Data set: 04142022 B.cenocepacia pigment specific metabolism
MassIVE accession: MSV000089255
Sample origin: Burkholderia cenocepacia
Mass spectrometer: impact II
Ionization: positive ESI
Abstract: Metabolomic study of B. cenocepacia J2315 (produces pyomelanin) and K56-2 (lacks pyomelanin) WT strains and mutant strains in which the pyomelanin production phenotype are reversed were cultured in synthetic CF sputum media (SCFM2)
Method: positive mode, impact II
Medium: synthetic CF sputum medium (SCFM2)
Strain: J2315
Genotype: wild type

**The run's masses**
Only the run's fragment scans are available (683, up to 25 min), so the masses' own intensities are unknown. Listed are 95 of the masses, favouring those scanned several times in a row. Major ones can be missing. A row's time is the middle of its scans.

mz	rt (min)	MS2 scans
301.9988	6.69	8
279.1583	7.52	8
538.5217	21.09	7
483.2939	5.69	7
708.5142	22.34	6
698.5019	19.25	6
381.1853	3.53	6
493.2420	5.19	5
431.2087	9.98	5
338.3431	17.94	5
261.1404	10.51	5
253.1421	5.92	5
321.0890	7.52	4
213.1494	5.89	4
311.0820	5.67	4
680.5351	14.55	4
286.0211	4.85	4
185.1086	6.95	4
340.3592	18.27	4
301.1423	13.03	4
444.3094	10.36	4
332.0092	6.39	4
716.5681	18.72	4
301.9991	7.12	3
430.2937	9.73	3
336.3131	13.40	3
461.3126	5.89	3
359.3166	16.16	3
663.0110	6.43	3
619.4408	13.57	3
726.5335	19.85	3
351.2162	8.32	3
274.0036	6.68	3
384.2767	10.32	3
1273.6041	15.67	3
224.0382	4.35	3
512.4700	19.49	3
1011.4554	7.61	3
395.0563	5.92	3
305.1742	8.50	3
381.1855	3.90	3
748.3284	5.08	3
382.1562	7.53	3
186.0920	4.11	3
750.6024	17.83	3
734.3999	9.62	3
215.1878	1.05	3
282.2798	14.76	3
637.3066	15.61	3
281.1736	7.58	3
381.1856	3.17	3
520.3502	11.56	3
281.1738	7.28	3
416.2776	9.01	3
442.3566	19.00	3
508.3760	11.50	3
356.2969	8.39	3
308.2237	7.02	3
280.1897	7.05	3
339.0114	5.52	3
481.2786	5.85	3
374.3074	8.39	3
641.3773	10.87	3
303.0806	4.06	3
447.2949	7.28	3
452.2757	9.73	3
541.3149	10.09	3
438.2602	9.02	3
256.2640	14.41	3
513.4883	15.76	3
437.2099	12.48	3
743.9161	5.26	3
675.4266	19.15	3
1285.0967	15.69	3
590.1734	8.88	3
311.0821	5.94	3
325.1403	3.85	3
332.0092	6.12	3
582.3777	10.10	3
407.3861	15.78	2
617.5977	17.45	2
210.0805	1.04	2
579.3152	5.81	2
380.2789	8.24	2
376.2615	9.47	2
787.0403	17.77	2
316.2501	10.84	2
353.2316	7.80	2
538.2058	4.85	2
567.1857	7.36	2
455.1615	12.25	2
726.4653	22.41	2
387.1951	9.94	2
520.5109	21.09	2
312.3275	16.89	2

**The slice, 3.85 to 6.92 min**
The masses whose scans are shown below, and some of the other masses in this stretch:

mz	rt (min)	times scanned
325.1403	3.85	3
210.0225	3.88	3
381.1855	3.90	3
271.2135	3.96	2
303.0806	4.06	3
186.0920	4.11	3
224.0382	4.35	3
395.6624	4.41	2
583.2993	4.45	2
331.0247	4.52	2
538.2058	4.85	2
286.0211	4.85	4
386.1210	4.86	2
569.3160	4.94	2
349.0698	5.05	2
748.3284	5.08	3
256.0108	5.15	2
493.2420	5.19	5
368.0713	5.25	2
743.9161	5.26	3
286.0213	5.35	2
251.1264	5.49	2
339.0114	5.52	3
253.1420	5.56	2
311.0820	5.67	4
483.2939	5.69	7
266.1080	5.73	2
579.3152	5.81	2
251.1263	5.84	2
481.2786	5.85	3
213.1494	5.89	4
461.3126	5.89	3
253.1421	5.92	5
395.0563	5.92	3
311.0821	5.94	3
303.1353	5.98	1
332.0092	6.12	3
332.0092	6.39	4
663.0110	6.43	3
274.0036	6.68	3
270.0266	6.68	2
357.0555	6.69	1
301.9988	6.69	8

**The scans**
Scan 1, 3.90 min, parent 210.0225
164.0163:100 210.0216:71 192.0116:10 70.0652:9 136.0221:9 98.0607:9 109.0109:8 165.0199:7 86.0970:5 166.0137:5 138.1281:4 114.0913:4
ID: Ion C9H8NO3S+, likely [M+H]+ of C9H7NO3S; structure open.
Ranked candidates for C9H7NO3S [M+H]+:
2-(2-oxo-1,3-benzothiazol-3-yl)acetic acid, O=C(O)Cn1c(=O)sc2ccccc21, p=17%
2-(2-thiophen-2-yl-1,3-oxazol-4-yl)acetic acid, O=C(O)Cc1coc(-c2cccs2)n1, p=9%
none of these, p=74%
Peaks:
109.0109 = C6H5S+ (loss of C3H3NO3)
136.0221 = C7H6NS+ (loss of C2H2O3)
164.0163 = C8H6NOS+ (loss of CH2O2)
192.0116 = C9H6NO2S+ (loss of H2O)
210.0216 = C9H8NO3S+ precursor

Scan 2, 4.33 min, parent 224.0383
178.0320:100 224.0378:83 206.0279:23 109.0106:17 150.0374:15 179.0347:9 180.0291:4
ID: Ion C10H10NO3S+, likely [M+H]+ of C10H9NO3S; structure open.
Ranked candidates for C10H9NO3S [M+H]+:
2-(2-oxo-1,3-benzothiazol-3-yl)propanoic acid, CC(C(=O)O)n1c(=O)sc2ccccc21, p=10%
2-(3-oxo-1,2-benzothiazol-2-yl)propanoic acid, CC(C(=O)O)n1sc2ccccc2c1=O, p=4%
none of these, p=86%
Peaks:
109.0106 = C6H5S+ (loss of C4H5NO3)
150.0374 = C8H8NS+ (loss of C2H2O3)
178.0320 = C9H8NOS+ (loss of CH2O2)
206.0279 = C10H8NO2S+ (loss of H2O)
224.0378 = C10H10NO3S+ precursor

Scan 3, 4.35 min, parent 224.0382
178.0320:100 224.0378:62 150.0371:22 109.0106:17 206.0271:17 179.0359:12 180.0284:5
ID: Ion C10H10NO3S+, likely [M+H]+ of C10H9NO3S; structure open.
Ranked candidates for C10H9NO3S [M+H]+:
2-(2-oxo-1,3-benzothiazol-3-yl)propanoic acid, CC(C(=O)O)n1c(=O)sc2ccccc21, p=10%
2-(3-oxo-1,2-benzothiazol-2-yl)propanoic acid, CC(C(=O)O)n1sc2ccccc2c1=O, p=4%
none of these, p=86%
Peaks:
109.0106 = C6H5S+ (loss of C4H5NO3)
150.0371 = C8H8NS+ (loss of C2H2O3)
178.0320 = C9H8NOS+ (loss of CH2O2)
206.0271 = C10H8NO2S+ (loss of H2O)
224.0378 = C10H10NO3S+ precursor

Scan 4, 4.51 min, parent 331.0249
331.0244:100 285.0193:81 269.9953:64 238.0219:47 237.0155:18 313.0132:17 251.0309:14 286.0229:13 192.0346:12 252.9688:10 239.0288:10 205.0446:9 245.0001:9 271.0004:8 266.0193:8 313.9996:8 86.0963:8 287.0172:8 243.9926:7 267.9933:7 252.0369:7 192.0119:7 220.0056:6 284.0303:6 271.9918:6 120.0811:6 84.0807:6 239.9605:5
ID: Ion C12H15N2O3S3+, likely [M+H]+ of C12H14N2O3S3; structure open.
Peaks:
84.0807 = C5H10N+
120.0811 = C8H10N+
192.0119 = C9H6NO2S+ (loss of C3H9NOS2)
205.0446 = C10H9N2OS+ (loss of C2H6O2S2)
220.0056 = C10H6NO3S+
237.0155 = C10H9N2OS2+ (loss of C2H6O2S)
239.9605 = C9H6NOS3+ (loss of C3H9NO2)
243.9926 = C9H10NOS3+ (loss of C3H5NO2)
251.0309 = C11H11N2OS2+ (loss of CH4O2S)
267.9933 = C11H10NOS3+ (loss of CH5NO2)
285.0193 = C11H13N2OS3+ (loss of CH2O2)
313.0132 = C12H13N2O2S3+ (loss of H2O)
313.9996 = C12H12NO3S3+ (loss of NH3)
331.0244 = C12H15N2O3S3+ precursor

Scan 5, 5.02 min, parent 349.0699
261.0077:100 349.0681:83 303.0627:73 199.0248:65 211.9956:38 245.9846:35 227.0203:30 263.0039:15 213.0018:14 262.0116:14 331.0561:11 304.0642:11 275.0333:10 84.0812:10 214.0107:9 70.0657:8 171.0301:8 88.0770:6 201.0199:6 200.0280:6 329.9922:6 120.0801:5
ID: Neutral losses: CH2O2 to 303.0627. By mass alone: 88.0770 C4H10NO+, 84.0812 C5H10N+, 70.0657 C4H8N+.

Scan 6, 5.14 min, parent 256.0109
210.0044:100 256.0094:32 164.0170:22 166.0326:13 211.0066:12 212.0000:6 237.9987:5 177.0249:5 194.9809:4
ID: Tentatively 2-[(6-methoxy-1,3-benzothiazol-2-yl)sulfanyl]acetic acid, COc1ccc2nc(SCC(=O)O)sc2c1 or a related isomer (C10H9NO3S2, [M+H]+).
Ranked candidates for C10H9NO3S2 [M+H]+:
2-[(6-methoxy-1,3-benzothiazol-2-yl)sulfanyl]acetic acid, COc1ccc2nc(SCC(=O)O)sc2c1, p=37%
2-[(5-methoxy-1,3-benzothiazol-2-yl)sulfanyl]acetic acid, COc1ccc2sc(SCC(=O)O)nc2c1, p=10%
none of these, p=53%
Peaks:
164.0170 = C8H6NOS+ (loss of C2H4O2S)
166.0326 = C8H8NOS+ (loss of C2H2O2S)
210.0044 = C9H8NOS2+ (loss of CH2O2)
237.9987 = C10H8NO2S2+ (loss of H2O)
256.0094 = C10H10NO3S2+ precursor

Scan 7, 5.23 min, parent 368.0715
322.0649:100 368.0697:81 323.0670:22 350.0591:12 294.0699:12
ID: Precursor ion composition C16H13F3N3O2S+; no structure assigned.
Peaks:
322.0649 = C15H11F3N3S+ (loss of CH2O2)
350.0591 = C16H11F3N3OS+ (loss of H2O)
368.0697 = C16H13F3N3O2S+ precursor

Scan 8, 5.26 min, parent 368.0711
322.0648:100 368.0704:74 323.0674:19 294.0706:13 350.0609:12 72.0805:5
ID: Neutral losses: H2O to 350.0609, CH2O2 to 322.0648, C2H2O3 to 294.0706. Ranked ion formulas (unconfirmed): C18H11FN3O5+ 0.60. Top candidate: [M+H]+ of C18H10FN3O5. Assuming C18H11FN3O5+: fragment formulas: 350.0609 C18H9FN3O4+, 322.0648 C17H9FN3O3+.

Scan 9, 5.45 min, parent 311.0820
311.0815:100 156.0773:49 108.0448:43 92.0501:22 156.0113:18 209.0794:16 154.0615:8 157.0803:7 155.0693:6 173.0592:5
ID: [M+H]+ of C12H14N4O4S. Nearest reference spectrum Sulfadimethoxine, Nc1ccc(S(=O)(=O)Nc2cc(OC)nc(OC)n2)cc1; the fit is partial, so an isomer is as likely. The isomer Sulfadoxine (COc1ncnc(NS(=O)(=O)c2ccc(N)cc2)c1OC) fits about as well.
Peaks:
92.0501 = C6H6N+
108.0448 = C6H6NO+
154.0615 = C6H8N3O2+ (loss of C6H7NO2S)
156.0113 = C6H6NO2S+ (loss of C6H9N3O2)
156.0773 = C6H10N3O2+ (loss of C6H5NO2S)
311.0815 = C12H15N4O4S+ precursor

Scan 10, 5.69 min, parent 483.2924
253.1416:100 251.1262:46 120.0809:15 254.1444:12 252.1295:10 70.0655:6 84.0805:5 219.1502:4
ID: By mass alone: 120.0809 C8H10N+, 84.0805 C5H10N+, 70.0655 C4H8N+.

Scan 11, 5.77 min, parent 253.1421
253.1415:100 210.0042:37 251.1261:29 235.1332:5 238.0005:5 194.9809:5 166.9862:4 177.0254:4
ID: Best ion formula, uncertain: C12H22NaO4+.

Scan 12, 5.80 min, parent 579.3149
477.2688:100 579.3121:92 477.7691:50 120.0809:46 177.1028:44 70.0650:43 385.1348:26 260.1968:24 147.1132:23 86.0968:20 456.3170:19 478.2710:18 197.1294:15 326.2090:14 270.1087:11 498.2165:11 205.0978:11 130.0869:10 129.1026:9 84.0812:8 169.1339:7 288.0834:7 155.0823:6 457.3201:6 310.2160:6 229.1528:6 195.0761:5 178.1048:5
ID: Best ion formula, uncertain: C27H43N6O8+.
Peaks:
70.0650 = C4H8N+
84.0812 = C5H10N+
86.0968 = C5H12N+
120.0809 = C8H10N+
129.1026 = C6H13N2O+
130.0869 = C6H12NO2+
147.1132 = C6H15N2O2+
155.0823 = C7H11N2O2+
169.1339 = C9H17N2O+
177.1028 = C10H13N2O+
195.0761 = C9H11N2O3+
197.1294 = C10H17N2O2+
205.0978 = C11H13N2O2+
260.1968 = C12H26N3O3+
270.1087 = C11H16N3O5+
326.2090 = C16H28N3O4+
385.1348 = C15H21N4O8+ (loss of C12H22N2)
579.3121 = C27H43N6O8+ precursor

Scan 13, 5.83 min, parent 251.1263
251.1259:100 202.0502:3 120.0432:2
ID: Best ion formula, uncertain: C12H20NaO4+. This ion alone may not settle the call.

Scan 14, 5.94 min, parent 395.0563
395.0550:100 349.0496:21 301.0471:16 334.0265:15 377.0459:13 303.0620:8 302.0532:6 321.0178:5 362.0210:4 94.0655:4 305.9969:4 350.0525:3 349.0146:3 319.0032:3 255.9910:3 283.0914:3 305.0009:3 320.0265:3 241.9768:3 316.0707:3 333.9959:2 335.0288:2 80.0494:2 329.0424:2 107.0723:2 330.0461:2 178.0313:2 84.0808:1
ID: Neutral losses: H2O to 377.0459, CH2O2 to 349.0496, C2H6O to 349.0146. Ranked ion formulas (unconfirmed): C16H15N2O8S+ 0.69. Top candidate: [M+H]+ of C16H14N2O8S. Assuming C16H15N2O8S+: fragment formulas: 377.0459 C16H13N2O7S+, 349.0496 C15H13N2O6S+, 349.0146 C14H9N2O7S+, 321.0178 C13H9N2O6S+, 319.0032 C13H7N2O6S+, 303.0620 C14H11N2O6+, 301.0471 C14H9N2O6+, 255.9910 C9H6NO6S+, 178.0313 C9H8NOS+, 94.0655 C6H8N+, 80.0494 C5H6N+.

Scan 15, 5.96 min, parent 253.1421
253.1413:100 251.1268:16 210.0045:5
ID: Ion C12H22NaO4+, likely [M+Na]+ of C12H22O4; structure open.

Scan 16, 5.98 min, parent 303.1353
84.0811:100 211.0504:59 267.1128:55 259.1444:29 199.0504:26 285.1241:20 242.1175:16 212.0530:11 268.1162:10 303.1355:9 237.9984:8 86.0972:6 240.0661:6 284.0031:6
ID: Best ion formula, uncertain: C16H19N2O4+.
Peaks:
84.0811 = C5H10N+
86.0972 = C5H12N+
199.0504 = C11H7N2O2+ (loss of C5H12O2)
240.0661 = C14H10NO3+
242.1175 = C15H16NO2+ (loss of CH3NO2)
259.1444 = C15H19N2O2+ (loss of CO2)
267.1128 = C16H15N2O2+ (loss of 2 H2O)
285.1241 = C16H17N2O3+ (loss of H2O)
303.1355 = C16H19N2O4+ precursor

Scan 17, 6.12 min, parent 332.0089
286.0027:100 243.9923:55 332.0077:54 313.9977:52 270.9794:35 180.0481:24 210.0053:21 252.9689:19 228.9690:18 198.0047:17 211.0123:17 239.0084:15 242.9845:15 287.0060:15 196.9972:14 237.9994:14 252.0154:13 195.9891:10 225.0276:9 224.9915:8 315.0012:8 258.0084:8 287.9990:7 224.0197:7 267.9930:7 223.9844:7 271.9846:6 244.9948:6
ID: Neutral losses: H2O to 313.9977, CH2O2 to 286.0027. Ranked ion formulas (unconfirmed): C11H10NO9S+ 0.29.

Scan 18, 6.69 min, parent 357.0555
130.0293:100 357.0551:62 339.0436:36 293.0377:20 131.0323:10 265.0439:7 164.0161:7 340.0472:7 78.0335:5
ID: Ion C17H13N2O5S+, likely [M+H]+ of C17H12N2O5S; structure open.
Peaks:
78.0335 = C5H4N+
164.0161 = C8H6NOS+ (loss of C9H7NO4)
265.0439 = C15H9N2OS+ (loss of C2H4O4)
293.0377 = C16H9N2O2S+ (loss of CH2O2 + H2O)
339.0436 = C17H11N2O4S+ (loss of H2O)
357.0551 = C17H13N2O5S+ precursor

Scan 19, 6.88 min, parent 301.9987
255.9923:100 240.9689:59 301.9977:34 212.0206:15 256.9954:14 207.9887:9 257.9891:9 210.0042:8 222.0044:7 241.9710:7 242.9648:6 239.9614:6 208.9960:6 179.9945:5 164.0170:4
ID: Reads as metal adduct ion.

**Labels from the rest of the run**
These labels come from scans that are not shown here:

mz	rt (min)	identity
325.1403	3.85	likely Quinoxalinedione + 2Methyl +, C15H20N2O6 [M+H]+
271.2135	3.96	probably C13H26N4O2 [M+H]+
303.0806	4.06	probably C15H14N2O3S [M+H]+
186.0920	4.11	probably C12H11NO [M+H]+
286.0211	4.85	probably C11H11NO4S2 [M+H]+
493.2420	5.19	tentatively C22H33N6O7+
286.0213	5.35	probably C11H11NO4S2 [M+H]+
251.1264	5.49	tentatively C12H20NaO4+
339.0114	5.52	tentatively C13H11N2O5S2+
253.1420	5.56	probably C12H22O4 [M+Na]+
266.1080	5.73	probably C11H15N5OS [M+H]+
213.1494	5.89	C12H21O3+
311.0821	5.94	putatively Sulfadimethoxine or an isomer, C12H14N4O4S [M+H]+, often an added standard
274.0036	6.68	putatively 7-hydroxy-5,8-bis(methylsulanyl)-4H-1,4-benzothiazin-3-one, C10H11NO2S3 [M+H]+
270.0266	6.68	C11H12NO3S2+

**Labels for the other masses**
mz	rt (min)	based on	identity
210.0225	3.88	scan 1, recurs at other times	probably C9H7NO3S [M+H]+ (perhaps background, or a peak's tail)
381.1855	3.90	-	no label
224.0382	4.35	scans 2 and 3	probably C10H9NO3S [M+H]+
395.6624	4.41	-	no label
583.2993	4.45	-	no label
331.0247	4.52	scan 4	probably C12H14N2O3S3 [M+H]+
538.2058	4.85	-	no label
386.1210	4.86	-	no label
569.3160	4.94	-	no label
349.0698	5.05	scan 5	no label
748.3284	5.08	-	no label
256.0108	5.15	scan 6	tentatively 2-[(6-methoxy-1,3-benzothiazol-2-yl)sulfanyl]acetic acid or an isomer, C10H9NO3S2 [M+H]+
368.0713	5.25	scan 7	C16H13F3N3O2S+
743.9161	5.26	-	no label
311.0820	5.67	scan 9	tentatively Sulfadimethoxine or an isomer, C12H14N4O4S [M+H]+, often an added standard
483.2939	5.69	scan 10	no label
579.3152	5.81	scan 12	tentatively C27H43N6O8+
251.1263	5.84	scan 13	tentatively C12H20NaO4+
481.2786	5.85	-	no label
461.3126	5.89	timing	probably [2M+H]+ of the molecule that gives 253.1421 (C12H22O4)
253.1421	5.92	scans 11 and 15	probably C12H22O4 [M+Na]+
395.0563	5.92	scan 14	no label
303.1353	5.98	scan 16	tentatively C16H19N2O4+
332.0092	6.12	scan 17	no label
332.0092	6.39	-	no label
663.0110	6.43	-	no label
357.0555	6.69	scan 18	probably C17H12N2O5S [M+H]+
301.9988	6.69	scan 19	probably a metal adduct ion

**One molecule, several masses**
- At 5.92 min, 2 masses probably come from one molecule, C12H22O4: 253.1421 [M+Na]+ and 461.3126 [2M+H]+.